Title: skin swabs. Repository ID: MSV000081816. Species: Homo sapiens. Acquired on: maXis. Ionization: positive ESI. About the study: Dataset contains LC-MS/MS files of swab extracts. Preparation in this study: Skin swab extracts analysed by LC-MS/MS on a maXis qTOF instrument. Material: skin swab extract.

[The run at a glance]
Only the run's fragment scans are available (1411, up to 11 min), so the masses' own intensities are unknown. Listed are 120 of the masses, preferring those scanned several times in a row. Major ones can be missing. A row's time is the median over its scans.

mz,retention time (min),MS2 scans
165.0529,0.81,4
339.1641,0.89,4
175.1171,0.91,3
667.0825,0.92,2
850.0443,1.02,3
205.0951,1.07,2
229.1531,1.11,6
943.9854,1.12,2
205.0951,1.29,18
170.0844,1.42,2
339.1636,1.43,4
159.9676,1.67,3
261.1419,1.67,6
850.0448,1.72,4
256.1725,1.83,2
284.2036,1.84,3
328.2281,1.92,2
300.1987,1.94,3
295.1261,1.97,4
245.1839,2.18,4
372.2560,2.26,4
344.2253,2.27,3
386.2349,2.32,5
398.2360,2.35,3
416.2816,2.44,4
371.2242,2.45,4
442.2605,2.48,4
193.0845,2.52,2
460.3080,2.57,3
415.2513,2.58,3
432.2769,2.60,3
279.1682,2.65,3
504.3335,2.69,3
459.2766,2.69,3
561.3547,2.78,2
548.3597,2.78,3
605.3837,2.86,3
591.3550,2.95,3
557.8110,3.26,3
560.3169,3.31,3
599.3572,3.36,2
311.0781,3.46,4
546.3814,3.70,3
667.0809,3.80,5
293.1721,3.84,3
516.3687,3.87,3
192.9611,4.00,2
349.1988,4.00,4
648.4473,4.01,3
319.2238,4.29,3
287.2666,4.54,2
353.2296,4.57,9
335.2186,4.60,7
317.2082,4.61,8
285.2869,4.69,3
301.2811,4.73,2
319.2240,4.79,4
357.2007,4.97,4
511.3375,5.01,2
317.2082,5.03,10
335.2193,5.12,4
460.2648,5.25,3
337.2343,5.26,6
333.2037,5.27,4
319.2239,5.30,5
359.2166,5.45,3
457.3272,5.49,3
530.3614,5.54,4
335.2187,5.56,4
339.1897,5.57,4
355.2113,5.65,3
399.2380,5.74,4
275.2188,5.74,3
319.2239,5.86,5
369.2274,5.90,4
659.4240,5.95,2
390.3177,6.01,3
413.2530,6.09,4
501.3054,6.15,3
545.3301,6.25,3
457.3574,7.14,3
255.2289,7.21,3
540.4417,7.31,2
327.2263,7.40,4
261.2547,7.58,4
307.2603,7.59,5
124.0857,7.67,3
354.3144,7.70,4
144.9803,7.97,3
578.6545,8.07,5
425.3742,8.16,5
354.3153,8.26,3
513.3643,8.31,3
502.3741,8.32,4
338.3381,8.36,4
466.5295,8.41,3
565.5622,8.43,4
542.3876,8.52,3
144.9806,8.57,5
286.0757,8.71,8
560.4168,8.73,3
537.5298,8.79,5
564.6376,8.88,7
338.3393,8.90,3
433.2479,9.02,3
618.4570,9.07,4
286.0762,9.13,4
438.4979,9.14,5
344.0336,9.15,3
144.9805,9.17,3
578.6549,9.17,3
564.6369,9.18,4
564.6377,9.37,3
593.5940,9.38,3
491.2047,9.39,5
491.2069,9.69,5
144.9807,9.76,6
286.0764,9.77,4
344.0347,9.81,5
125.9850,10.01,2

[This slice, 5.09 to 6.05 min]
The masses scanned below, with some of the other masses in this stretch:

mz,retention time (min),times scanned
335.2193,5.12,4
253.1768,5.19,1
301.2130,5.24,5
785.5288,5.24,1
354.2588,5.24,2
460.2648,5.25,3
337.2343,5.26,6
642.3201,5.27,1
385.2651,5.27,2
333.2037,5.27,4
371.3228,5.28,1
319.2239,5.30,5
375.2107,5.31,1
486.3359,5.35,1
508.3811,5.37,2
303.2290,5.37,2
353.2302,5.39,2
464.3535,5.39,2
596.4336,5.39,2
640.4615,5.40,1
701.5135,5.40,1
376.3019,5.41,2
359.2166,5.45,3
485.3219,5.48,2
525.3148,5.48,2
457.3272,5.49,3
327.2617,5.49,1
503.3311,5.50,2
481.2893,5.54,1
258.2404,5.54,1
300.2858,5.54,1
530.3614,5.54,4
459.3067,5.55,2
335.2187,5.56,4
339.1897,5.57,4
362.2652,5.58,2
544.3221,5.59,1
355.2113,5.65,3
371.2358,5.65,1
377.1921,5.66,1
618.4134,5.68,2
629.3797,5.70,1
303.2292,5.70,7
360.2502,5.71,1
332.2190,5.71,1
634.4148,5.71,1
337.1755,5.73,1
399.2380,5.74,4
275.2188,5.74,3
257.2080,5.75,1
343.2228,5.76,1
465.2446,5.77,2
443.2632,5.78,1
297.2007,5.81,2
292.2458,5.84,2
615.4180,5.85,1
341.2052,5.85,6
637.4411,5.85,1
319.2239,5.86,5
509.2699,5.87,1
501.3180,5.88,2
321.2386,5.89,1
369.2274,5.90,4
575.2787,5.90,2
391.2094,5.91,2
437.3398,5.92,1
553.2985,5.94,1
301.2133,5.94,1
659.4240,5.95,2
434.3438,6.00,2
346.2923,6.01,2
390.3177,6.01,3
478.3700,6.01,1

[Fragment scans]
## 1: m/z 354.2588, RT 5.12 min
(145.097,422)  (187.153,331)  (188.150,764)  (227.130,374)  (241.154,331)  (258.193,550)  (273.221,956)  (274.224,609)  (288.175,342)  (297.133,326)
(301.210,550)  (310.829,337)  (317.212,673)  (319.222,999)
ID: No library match. Formula: undetermined. Precursor loses H2O + NH3 to 319.222.

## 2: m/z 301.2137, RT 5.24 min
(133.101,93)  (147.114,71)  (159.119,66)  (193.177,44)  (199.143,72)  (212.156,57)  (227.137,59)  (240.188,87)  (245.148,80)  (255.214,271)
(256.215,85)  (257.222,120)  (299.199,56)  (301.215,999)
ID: Best ion formula, uncertain: C20H29O2+.

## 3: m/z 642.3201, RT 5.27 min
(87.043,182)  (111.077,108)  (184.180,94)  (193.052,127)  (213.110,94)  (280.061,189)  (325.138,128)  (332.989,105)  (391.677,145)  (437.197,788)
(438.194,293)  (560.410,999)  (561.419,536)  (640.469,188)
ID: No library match. Formula: undetermined. By mass alone: 87.043 C4H7O2+.

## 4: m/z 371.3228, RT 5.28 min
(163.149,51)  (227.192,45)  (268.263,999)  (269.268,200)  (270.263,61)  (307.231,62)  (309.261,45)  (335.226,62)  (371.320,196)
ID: Best ion formula, uncertain: C21H43N2O3+. A better scan would help confirm this. (p = 0.86).
Fragment ions: 163.149 = C12H19+; 268.263 = C17H34NO+

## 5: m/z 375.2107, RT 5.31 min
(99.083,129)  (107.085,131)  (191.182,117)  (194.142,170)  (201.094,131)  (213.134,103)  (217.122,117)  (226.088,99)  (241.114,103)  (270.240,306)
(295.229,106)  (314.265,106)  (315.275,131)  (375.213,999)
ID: Best ion formula, uncertain: C20H32NaO5+. Another ion of the same compound would help confirm this.

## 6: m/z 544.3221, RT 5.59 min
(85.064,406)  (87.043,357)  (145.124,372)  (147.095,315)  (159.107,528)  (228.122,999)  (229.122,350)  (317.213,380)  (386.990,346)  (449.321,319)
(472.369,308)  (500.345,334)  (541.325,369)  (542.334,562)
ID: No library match. Formula: undetermined. By mass alone: 145.124 C8H17O2+, 87.043 C4H7O2+.

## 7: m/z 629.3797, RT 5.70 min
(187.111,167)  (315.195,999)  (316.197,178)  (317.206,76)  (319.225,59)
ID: Composition C40H53O6+; not identified further. (p = 0.96).
Fragment ions: 187.111 = C13H15O+; 315.195 = C20H27O3+; 319.225 = C20H31O3+

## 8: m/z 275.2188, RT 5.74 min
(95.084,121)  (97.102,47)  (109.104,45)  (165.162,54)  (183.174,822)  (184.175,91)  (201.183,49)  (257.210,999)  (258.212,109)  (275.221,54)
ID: Likely the lipid MG 12:0 (C15H30O4, [M+H]+). (p = 0.77).
Fragment ions: 95.084 = C7H11+; 97.102 = C7H13+; 165.162 = C12H21+; 183.174 = C12H23O+ (C3H8O3 lost); 201.183 = C12H25O2+ (C3H6O2 lost); 257.210 = C15H29O3+ (H2O lost); 275.221 = C15H31O4+ precursor

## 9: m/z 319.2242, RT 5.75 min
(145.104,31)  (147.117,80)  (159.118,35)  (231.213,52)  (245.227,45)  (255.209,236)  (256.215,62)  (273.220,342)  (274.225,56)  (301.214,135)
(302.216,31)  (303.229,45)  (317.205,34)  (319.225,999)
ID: Best ion formula, uncertain: C20H31O3+. (p = 0.80).
Possible structures for C20H30O3 [M+H]+ (probability): Isosteviol, CC12CCC3C(CCC4C(C)(C(=O)O)CCCC34C)(CC1=O)C2 0.18; not listed 0.82
Fragment ions: 147.117 = C11H15+; 159.118 = C12H15+; 231.213 = C17H27+ (C3H4O3 lost); 245.227 = C18H29+ (C2H2O3 lost); 255.209 = C19H27+ (CH2O2 + H2O lost); 273.220 = C19H29O+ (CH2O2 lost); 301.214 = C20H29O2+ (H2O lost); 319.225 = C20H31O3+ precursor

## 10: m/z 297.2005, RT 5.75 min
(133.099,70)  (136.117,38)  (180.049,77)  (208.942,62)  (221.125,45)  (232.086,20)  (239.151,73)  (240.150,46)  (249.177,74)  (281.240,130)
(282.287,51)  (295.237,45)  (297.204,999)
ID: Elutes with scan 8, and together they fit one molecule, C15H30O4, as [M+H]+ there and [M+Na]+ here. The ion is then C15H30NaO4+.

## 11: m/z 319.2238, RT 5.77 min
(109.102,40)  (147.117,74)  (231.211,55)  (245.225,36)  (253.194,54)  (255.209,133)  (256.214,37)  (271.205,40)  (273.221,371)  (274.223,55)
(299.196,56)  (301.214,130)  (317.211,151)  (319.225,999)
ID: Best ion formula, uncertain: C20H31O3+. (p = 0.80).
Possible structures for C20H30O3 [M+H]+ (probability): Isosteviol, CC12CCC3C(CCC4C(C)(C(=O)O)CCCC34C)(CC1=O)C2 0.19; not listed 0.81
Fragment ions: 109.102 = C8H13+; 147.117 = C11H15+; 231.211 = C17H27+ (C3H4O3 lost); 245.225 = C18H29+ (C2H2O3 lost); 253.194 = C19H25+; 255.209 = C19H27+ (CH2O2 + H2O lost); 271.205 = C19H27O+ (CH4O2 lost); 273.221 = C19H29O+ (CH2O2 lost); 301.214 = C20H29O2+ (H2O lost); 319.225 = C20H31O3+ precursor

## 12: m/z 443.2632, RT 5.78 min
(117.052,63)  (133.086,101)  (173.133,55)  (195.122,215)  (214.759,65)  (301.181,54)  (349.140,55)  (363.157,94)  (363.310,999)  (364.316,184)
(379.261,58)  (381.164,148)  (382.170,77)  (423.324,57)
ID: Tentatively CCCCCCCCCCCCOCCOCCOCCOCCOS(=O)(=O)O or a related isomer (C20H42O8S, [M+H]+). A better scan would help confirm this. (p = 0.68).
Fragment ions: 133.086 = C6H13O3+; 173.133 = C13H17+; 363.310 = C20H43O5+ (SO3 lost)

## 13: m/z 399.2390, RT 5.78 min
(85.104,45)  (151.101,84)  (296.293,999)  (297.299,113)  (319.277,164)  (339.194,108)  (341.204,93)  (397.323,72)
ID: Best ion formula, uncertain: C18H39O7S+. A better scan would help confirm this. Much of the strong signal is not assigned to this ion.

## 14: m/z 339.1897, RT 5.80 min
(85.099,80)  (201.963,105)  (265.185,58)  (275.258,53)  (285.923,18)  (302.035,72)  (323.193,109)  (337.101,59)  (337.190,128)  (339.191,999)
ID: Composition C20H28NaO3+; not identified further. Another ion of the same compound would help confirm this.

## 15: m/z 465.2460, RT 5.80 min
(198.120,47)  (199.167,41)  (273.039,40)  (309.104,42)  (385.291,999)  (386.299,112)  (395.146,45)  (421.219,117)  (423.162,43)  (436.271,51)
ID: Elutes with scan 12, and the two masses fit one molecule, C20H42O8S, as [M+H]+ there and [M+Na]+ here. Tentatively CCCCCCCCCCCCOCCOCCOCCOCCOS(=O)(=O)O or a related isomer (C20H42O8S, [M+Na]+). A better scan would help confirm this. (p = 0.58).
Fragment ions: 199.167 = C12H23O2+; 385.291 = C20H42NaO5+ (SO3 lost); 421.219 = C18H38NaO7S+ (C2H4O lost)

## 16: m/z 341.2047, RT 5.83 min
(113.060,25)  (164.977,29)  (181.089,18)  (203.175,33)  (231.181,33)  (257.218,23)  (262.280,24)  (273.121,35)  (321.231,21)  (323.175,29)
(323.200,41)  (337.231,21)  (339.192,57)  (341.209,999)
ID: Composition C20H30NaO3+; not identified further. Another ion of the same compound would help confirm this.

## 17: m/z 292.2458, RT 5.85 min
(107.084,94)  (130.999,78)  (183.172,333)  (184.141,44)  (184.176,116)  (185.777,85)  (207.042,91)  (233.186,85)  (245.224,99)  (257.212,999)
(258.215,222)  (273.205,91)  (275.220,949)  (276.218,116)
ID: Likely the lipid MG 12:0 (C15H30O4, [M+NH4]+). (p = 0.76).
Fragment ions: 107.084 = C8H11+; 183.172 = C12H23O+; 257.212 = C15H29O3+ (H2O + NH3 lost); 275.220 = C15H31O4+ (NH3 lost); 276.218 = C14H30NO4+ (CH4 lost)

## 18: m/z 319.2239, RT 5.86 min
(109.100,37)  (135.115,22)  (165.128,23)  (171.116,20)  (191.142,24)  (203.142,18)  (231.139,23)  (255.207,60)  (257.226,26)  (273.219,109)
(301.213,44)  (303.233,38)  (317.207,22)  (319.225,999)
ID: Best ion formula, uncertain: C20H31O3+. (p = 0.89).
Possible structures for C20H30O3 [M+H]+ (probability): Steviol, C=C1CC23CCC4C(C)(C(=O)O)CCCC4(C)C2CCC1(O)C3 0.25; Isosteviol, CC12CCC3C(CCC4C(C)(C(=O)O)CCCC34C)(CC1=O)C2 0.10; not listed 0.65
Fragment ions: 109.100 = C8H13+; 135.115 = C10H15+; 165.128 = C11H17O+; 171.116 = C13H15+; 191.142 = C13H19O+; 203.142 = C14H19O+; 231.139 = C15H19O2+ (C5H12O lost); 255.207 = C19H27+ (CH2O2 + H2O lost); 257.226 = C19H29+ (CH2O3 lost); 273.219 = C19H29O+ (CH2O2 lost); 301.213 = C20H29O2+ (H2O lost); 319.225 = C20H31O3+ precursor

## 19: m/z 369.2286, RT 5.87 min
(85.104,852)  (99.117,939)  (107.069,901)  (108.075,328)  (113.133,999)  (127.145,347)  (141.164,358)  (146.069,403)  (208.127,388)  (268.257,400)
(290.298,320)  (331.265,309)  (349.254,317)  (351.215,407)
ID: Composition C17H37O6S+; not identified further. A better scan would help confirm this. Much of the strong signal is not assigned to this ion.

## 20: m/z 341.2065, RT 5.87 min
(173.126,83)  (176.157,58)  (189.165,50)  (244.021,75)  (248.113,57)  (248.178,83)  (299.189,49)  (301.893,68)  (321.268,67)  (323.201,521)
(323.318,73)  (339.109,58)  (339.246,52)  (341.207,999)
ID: Ion C20H30NaO3+, likely [M+Na]+ of C20H30O3; structure open. Another ion of the same compound would help confirm this. (p = 0.71).
Fragment ions: 189.165 = C14H21+; 323.201 = C20H28NaO2+ (H2O lost); 341.207 = C20H30NaO3+ precursor

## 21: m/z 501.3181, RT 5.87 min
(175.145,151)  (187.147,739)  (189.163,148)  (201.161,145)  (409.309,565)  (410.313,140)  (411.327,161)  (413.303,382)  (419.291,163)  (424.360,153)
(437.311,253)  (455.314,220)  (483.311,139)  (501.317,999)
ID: Best ion formula, uncertain: C30H45O6+. (p = 0.65).
Fragment ions: 187.147 = C14H19+; 189.163 = C14H21+; 409.309 = C28H41O2+ (C2H4O4 lost); 411.327 = C28H43O2+ (C2H2O4 lost); 413.303 = C27H41O3+ (C3H4O3 lost); 419.291 = C29H39O2+; 455.314 = C29H43O4+ (CH2O2 lost); 483.311 = C30H43O5+ (H2O lost); 501.317 = C30H45O6+ precursor

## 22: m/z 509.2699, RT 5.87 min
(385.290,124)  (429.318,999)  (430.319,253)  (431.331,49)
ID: Ion C22H46NaO9S+, likely [M+Na]+ of C22H46O9S; structure open. (p = 0.92).
Possible structures for C22H46O9S [M+Na]+ (probability): C12-alkyl-5-ethoxy-sulfate, CCCCCCCCCCCCOCCOCCOCCOCCOCCOS(=O)(=O)O 0.43; not listed 0.57
Fragment ions: 385.290 = C20H42NaO5+; 429.318 = C22H46NaO6+ (SO3 lost)

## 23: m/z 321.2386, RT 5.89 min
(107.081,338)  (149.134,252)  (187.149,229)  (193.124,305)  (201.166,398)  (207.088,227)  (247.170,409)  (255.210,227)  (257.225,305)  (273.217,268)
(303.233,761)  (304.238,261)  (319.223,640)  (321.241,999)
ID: Composition C20H33O3+; not identified further. A better scan would help confirm this.

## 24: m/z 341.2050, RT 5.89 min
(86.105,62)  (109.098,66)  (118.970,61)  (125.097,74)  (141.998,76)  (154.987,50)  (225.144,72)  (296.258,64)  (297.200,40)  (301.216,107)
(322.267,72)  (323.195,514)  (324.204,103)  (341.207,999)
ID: Ion C20H30NaO3+, likely [M+Na]+ of C20H30O3; structure open. Another ion of the same compound would help confirm this. (p = 0.77).
Fragment ions: 125.097 = C8H13O+; 225.144 = C11H22NaO3+; 323.195 = C20H28NaO2+ (H2O lost); 341.207 = C20H30NaO3+ precursor

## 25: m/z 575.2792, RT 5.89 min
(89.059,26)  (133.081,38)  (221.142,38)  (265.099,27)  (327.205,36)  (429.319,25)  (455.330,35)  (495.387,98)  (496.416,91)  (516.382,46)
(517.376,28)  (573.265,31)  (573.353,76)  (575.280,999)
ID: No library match. Formula: undetermined. By mass alone: 89.059 C4H9O2+.

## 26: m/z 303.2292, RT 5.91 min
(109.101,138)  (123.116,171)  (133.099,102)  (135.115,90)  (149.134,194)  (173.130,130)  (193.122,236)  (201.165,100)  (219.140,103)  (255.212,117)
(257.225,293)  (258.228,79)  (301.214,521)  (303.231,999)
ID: Composition C20H31O2+; not identified further. (p = 0.98).
Fragment ions: 109.101 = C8H13+; 123.116 = C9H15+; 135.115 = C10H15+; 173.130 = C13H17+; 193.122 = C12H17O2+; 201.165 = C15H21+; 219.140 = C14H19O2+ (C6H12 lost); 255.212 = C19H27+ (CH4O2 lost); 257.225 = C19H29+ (CH2O2 lost); 303.231 = C20H31O2+ precursor

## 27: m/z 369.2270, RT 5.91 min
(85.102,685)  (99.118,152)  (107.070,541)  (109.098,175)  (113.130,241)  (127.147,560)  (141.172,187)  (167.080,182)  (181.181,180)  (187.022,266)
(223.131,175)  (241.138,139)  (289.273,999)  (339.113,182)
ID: Ion C17H37O6S+, likely [M+H]+ of C17H36O6S; structure open. A better scan would help confirm this. (p = 0.89).
Possible structures for C17H36O6S [M+H]+ (probability): 2-(2-tridecoxyethoxy)ethyl hydrogen sulfate, CCCCCCCCCCCCCOCCOCCOS(=O)(=O)O 0.22; 2-(2-tridecan-2-yloxyethoxy)ethyl hydrogen sulfate, CCCCCCCCCCCC(C)OCCOCCOS(=O)(=O)O 0.05; not listed 0.73
Fragment ions: 85.102 = C6H13+; 99.118 = C7H15+; 107.070 = C4H11O3+; 127.147 = C9H19+; 289.273 = C17H37O3+ (SO3 lost)

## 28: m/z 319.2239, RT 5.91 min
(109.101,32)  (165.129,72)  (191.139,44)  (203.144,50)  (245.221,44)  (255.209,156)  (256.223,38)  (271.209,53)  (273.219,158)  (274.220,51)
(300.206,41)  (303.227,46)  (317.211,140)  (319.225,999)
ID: Comes out with scan 20, and the two masses fit one molecule, C20H30O3, as [M+Na]+ there and [M+H]+ here. So this ion is probably C20H31O3+.
Fragment ions: 109.101 = C8H13+; 165.129 = C11H17O+; 203.144 = C14H19O+; 255.209 = C19H27+ (CH2O2 + H2O lost); 271.209 = C19H27O+ (CH4O2 lost); 273.219 = C19H29O+ (CH2O2 lost); 319.225 = C20H31O3+ precursor

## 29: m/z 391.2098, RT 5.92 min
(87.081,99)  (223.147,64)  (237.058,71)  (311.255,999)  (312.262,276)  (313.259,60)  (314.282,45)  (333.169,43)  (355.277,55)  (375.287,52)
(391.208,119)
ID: Elutes with scan 27, and the two masses fit one molecule, C17H36O6S, as [M+H]+ there and [M+Na]+ here. The ion is then C17H36NaO6S+.
Possible structures for C17H36O6S [M+Na]+ (probability): 2-(2-tridecoxyethoxy)ethyl hydrogen sulfate, CCCCCCCCCCCCCOCCOCCOS(=O)(=O)O 0.41; not listed 0.59
Fragment ions: 87.081 = C5H11O+; 311.255 = C17H36NaO3+ (SO3 lost); 391.208 = C17H36NaO6S+ precursor

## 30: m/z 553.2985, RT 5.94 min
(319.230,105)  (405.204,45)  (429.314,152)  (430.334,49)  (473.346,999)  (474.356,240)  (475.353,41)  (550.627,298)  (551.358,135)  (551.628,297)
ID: Tentatively CCCCCCCCCCCCOCCOCCOCCOCCOCCOCCOS(=O)(=O)O or a related isomer (C24H50O10S, [M+Na]+). (p = 0.61). Likely class: Organic sulfuric acids and derivatives. A better scan would help confirm this.
Fragment ions: 319.230 = C17H35O3S+; 429.314 = C22H46NaO6+; 473.346 = C24H50NaO7+ (SO3 lost)

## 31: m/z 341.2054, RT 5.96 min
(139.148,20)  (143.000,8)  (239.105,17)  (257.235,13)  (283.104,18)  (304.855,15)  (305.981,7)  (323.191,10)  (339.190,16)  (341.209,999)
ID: Composition C20H30NaO3+; not identified further. Another ion of the same compound would help confirm this.

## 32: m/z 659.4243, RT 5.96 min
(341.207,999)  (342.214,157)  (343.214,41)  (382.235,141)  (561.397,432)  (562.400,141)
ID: Best ion formula, uncertain: C40H60NaO6+. Another ion of the same compound would help confirm this. (p = 0.83)

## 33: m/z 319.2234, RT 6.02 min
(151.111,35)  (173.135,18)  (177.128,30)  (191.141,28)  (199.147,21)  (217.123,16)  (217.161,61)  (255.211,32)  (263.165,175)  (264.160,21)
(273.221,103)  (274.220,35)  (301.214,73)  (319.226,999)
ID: Elutes with scan 20, and together they fit one molecule, C20H30O3, as [M+Na]+ there and [M+H]+ here. So this ion is probably C20H31O3+.
Fragment ions: 151.111 = C10H15O+; 177.128 = C12H17O+; 191.141 = C13H19O+; 199.147 = C15H19+; 217.123 = C14H17O2+; 217.161 = C15H21O+; 255.211 = C19H27+ (CH2O2 + H2O lost); 263.165 = C16H23O3+ (C4H8 lost); 273.221 = C19H29O+ (CH2O2 lost); 301.214 = C20H29O2+ (H2O lost); 319.226 = C20H31O3+ precursor

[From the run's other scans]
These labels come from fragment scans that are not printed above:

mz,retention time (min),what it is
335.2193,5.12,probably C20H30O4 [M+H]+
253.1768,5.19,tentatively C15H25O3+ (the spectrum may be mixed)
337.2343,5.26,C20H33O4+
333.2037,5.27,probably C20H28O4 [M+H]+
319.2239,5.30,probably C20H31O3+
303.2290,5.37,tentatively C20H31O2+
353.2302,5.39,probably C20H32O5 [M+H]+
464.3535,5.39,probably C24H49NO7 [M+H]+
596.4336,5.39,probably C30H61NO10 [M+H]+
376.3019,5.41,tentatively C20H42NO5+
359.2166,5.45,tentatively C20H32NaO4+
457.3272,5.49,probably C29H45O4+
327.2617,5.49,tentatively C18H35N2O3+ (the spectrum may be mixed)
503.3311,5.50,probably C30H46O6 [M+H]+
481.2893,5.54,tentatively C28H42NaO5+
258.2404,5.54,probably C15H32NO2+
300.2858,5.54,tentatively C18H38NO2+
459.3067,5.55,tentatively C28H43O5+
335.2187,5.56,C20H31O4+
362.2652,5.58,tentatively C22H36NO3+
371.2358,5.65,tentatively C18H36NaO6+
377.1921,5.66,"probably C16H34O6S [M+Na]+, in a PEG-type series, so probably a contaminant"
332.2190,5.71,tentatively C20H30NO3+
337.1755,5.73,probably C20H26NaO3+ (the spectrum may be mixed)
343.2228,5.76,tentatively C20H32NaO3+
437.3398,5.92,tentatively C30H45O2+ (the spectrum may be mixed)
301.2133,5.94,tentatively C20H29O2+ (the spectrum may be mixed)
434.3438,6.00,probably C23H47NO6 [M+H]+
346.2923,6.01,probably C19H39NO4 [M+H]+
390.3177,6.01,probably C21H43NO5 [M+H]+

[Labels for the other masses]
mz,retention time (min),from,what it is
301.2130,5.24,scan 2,tentatively C20H29O2+
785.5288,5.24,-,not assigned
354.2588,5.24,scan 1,not assigned
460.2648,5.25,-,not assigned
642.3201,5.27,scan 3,not assigned
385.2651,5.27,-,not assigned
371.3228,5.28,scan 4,tentatively C21H43N2O3+
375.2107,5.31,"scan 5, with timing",probably [M+Na]+ of the molecule that gives 353.2302 (C20H32O5)
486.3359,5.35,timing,probably [M+Na]+ of the molecule that gives 464.3535 (C24H49NO7)
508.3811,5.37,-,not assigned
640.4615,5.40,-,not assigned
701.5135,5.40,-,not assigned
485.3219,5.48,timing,probably [M+H-H2O]+ of the molecule that gives 503.3311 (C30H46O6)
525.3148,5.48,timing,probably [M+Na]+ of the molecule that gives 503.3311 (C30H46O6)
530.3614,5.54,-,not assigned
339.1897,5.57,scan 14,probably C20H28NaO3+
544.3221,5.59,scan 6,not assigned
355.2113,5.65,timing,"probably [M+H]+ of the molecule that gives 377.1921 (C16H34O6S), in a PEG-type series, so probably a contaminant"
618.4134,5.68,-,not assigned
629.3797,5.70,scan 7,C40H53O6+
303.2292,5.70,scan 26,C20H31O2+
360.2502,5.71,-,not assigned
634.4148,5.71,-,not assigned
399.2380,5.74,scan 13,tentatively C18H39O7S+ (the spectrum may be mixed)
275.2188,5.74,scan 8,"likely MG 12:0, C15H30O4 [M+H]+"
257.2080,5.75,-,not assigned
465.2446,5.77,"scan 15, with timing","probably [M+Na]+ of the molecule that gives 443.2632 (tentatively CCCCCCCCCCCCOCCOCCOCCOCCOS(=O)(=O)O or an isomer), usually a lab contaminant"
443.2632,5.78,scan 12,"tentatively CCCCCCCCCCCCOCCOCCOCCOCCOS(=O)(=O)O or an isomer, C20H42O8S [M+H]+, usually a lab contaminant"
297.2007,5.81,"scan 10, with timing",probably [M+Na]+ of the molecule that gives 275.2188 (likely MG 12:0)
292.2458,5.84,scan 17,"likely MG 12:0, C15H30O4 [M+NH4]+"
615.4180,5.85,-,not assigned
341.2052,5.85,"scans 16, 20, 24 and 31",probably C20H30O3 [M+Na]+
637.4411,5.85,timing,probably [2M+H]+ of the molecule that gives 341.2052 (C20H30O3)
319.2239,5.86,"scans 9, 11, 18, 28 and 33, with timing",probably [M+H]+ of the molecule that gives 341.2052 (C20H30O3)
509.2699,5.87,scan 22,"probably C22H46O9S [M+Na]+, in a PEG-type series, so probably a contaminant"
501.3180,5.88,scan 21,tentatively C30H45O6+
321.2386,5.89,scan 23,probably C20H33O3+
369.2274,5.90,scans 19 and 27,"probably C17H36O6S [M+H]+, in a PEG-type series, so probably a contaminant"
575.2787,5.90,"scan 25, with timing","probably [M+2Na-H]+ of the molecule that gives 553.2985 (tentatively CCCCCCCCCCCCOCCOCCOCCOCCOCCOCCOS(=O)(=O)O or an isomer), usually a lab contaminant"
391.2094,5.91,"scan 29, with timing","probably [M+Na]+ of the molecule that gives 369.2274 (C17H36O6S), in a PEG-type series, so probably a contaminant"
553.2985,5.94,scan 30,"tentatively CCCCCCCCCCCCOCCOCCOCCOCCOCCOCCOS(=O)(=O)O or an isomer, C24H50O10S [M+Na]+, usually a lab contaminant"
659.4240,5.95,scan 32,tentatively C40H60NaO6+
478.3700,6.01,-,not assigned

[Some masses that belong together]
- At 5.39 min, 2 masses probably come from one molecule, C20H32O5: 353.2302 [M+H]+ and 375.2107 [M+Na]+.
- At 5.39 min, 2 masses probably come from one molecule, C24H49NO7: 464.3535 [M+H]+ and 486.3359 [M+Na]+.
- At 5.50 min, 3 masses probably come from one molecule, C30H46O6: 503.3311 [M+H]+, 525.3148 [M+Na]+ and 485.3219 [M+H-H2O]+.
- At 5.66 min, 2 masses probably come from one molecule, C16H34O6S, in a PEG-type series, so probably a contaminant: 377.1921 [M+Na]+ and 355.2113 [M+H]+.
- At 5.74 min, 2 masses probably come from one molecule, likely MG 12:0 (C15H30O4): 275.2188 [M+H]+ and 297.2007 [M+Na]+.
- At 5.78 min, 2 masses probably come from one molecule, tentatively CCCCCCCCCCCCOCCOCCOCCOCCOS(=O)(=O)O or an isomer (C20H42O8S), usually a lab contaminant: 443.2632 [M+H]+ and 465.2446 [M+Na]+.
- At 5.85 min, 3 masses probably come from one molecule, C20H30O3: 341.2052 [M+Na]+, 319.2239 [M+H]+ and 637.4411 [2M+H]+.
- At 5.90 min, 2 masses probably come from one molecule, C17H36O6S, in a PEG-type series, so probably a contaminant: 369.2274 [M+H]+ and 391.2094 [M+Na]+.
- At 5.94 min, 2 masses probably come from one molecule, tentatively CCCCCCCCCCCCOCCOCCOCCOCCOCCOCCOS(=O)(=O)O or an isomer (C24H50O10S), usually a lab contaminant: 553.2985 [M+Na]+ and 575.2787 [M+2Na-H]+.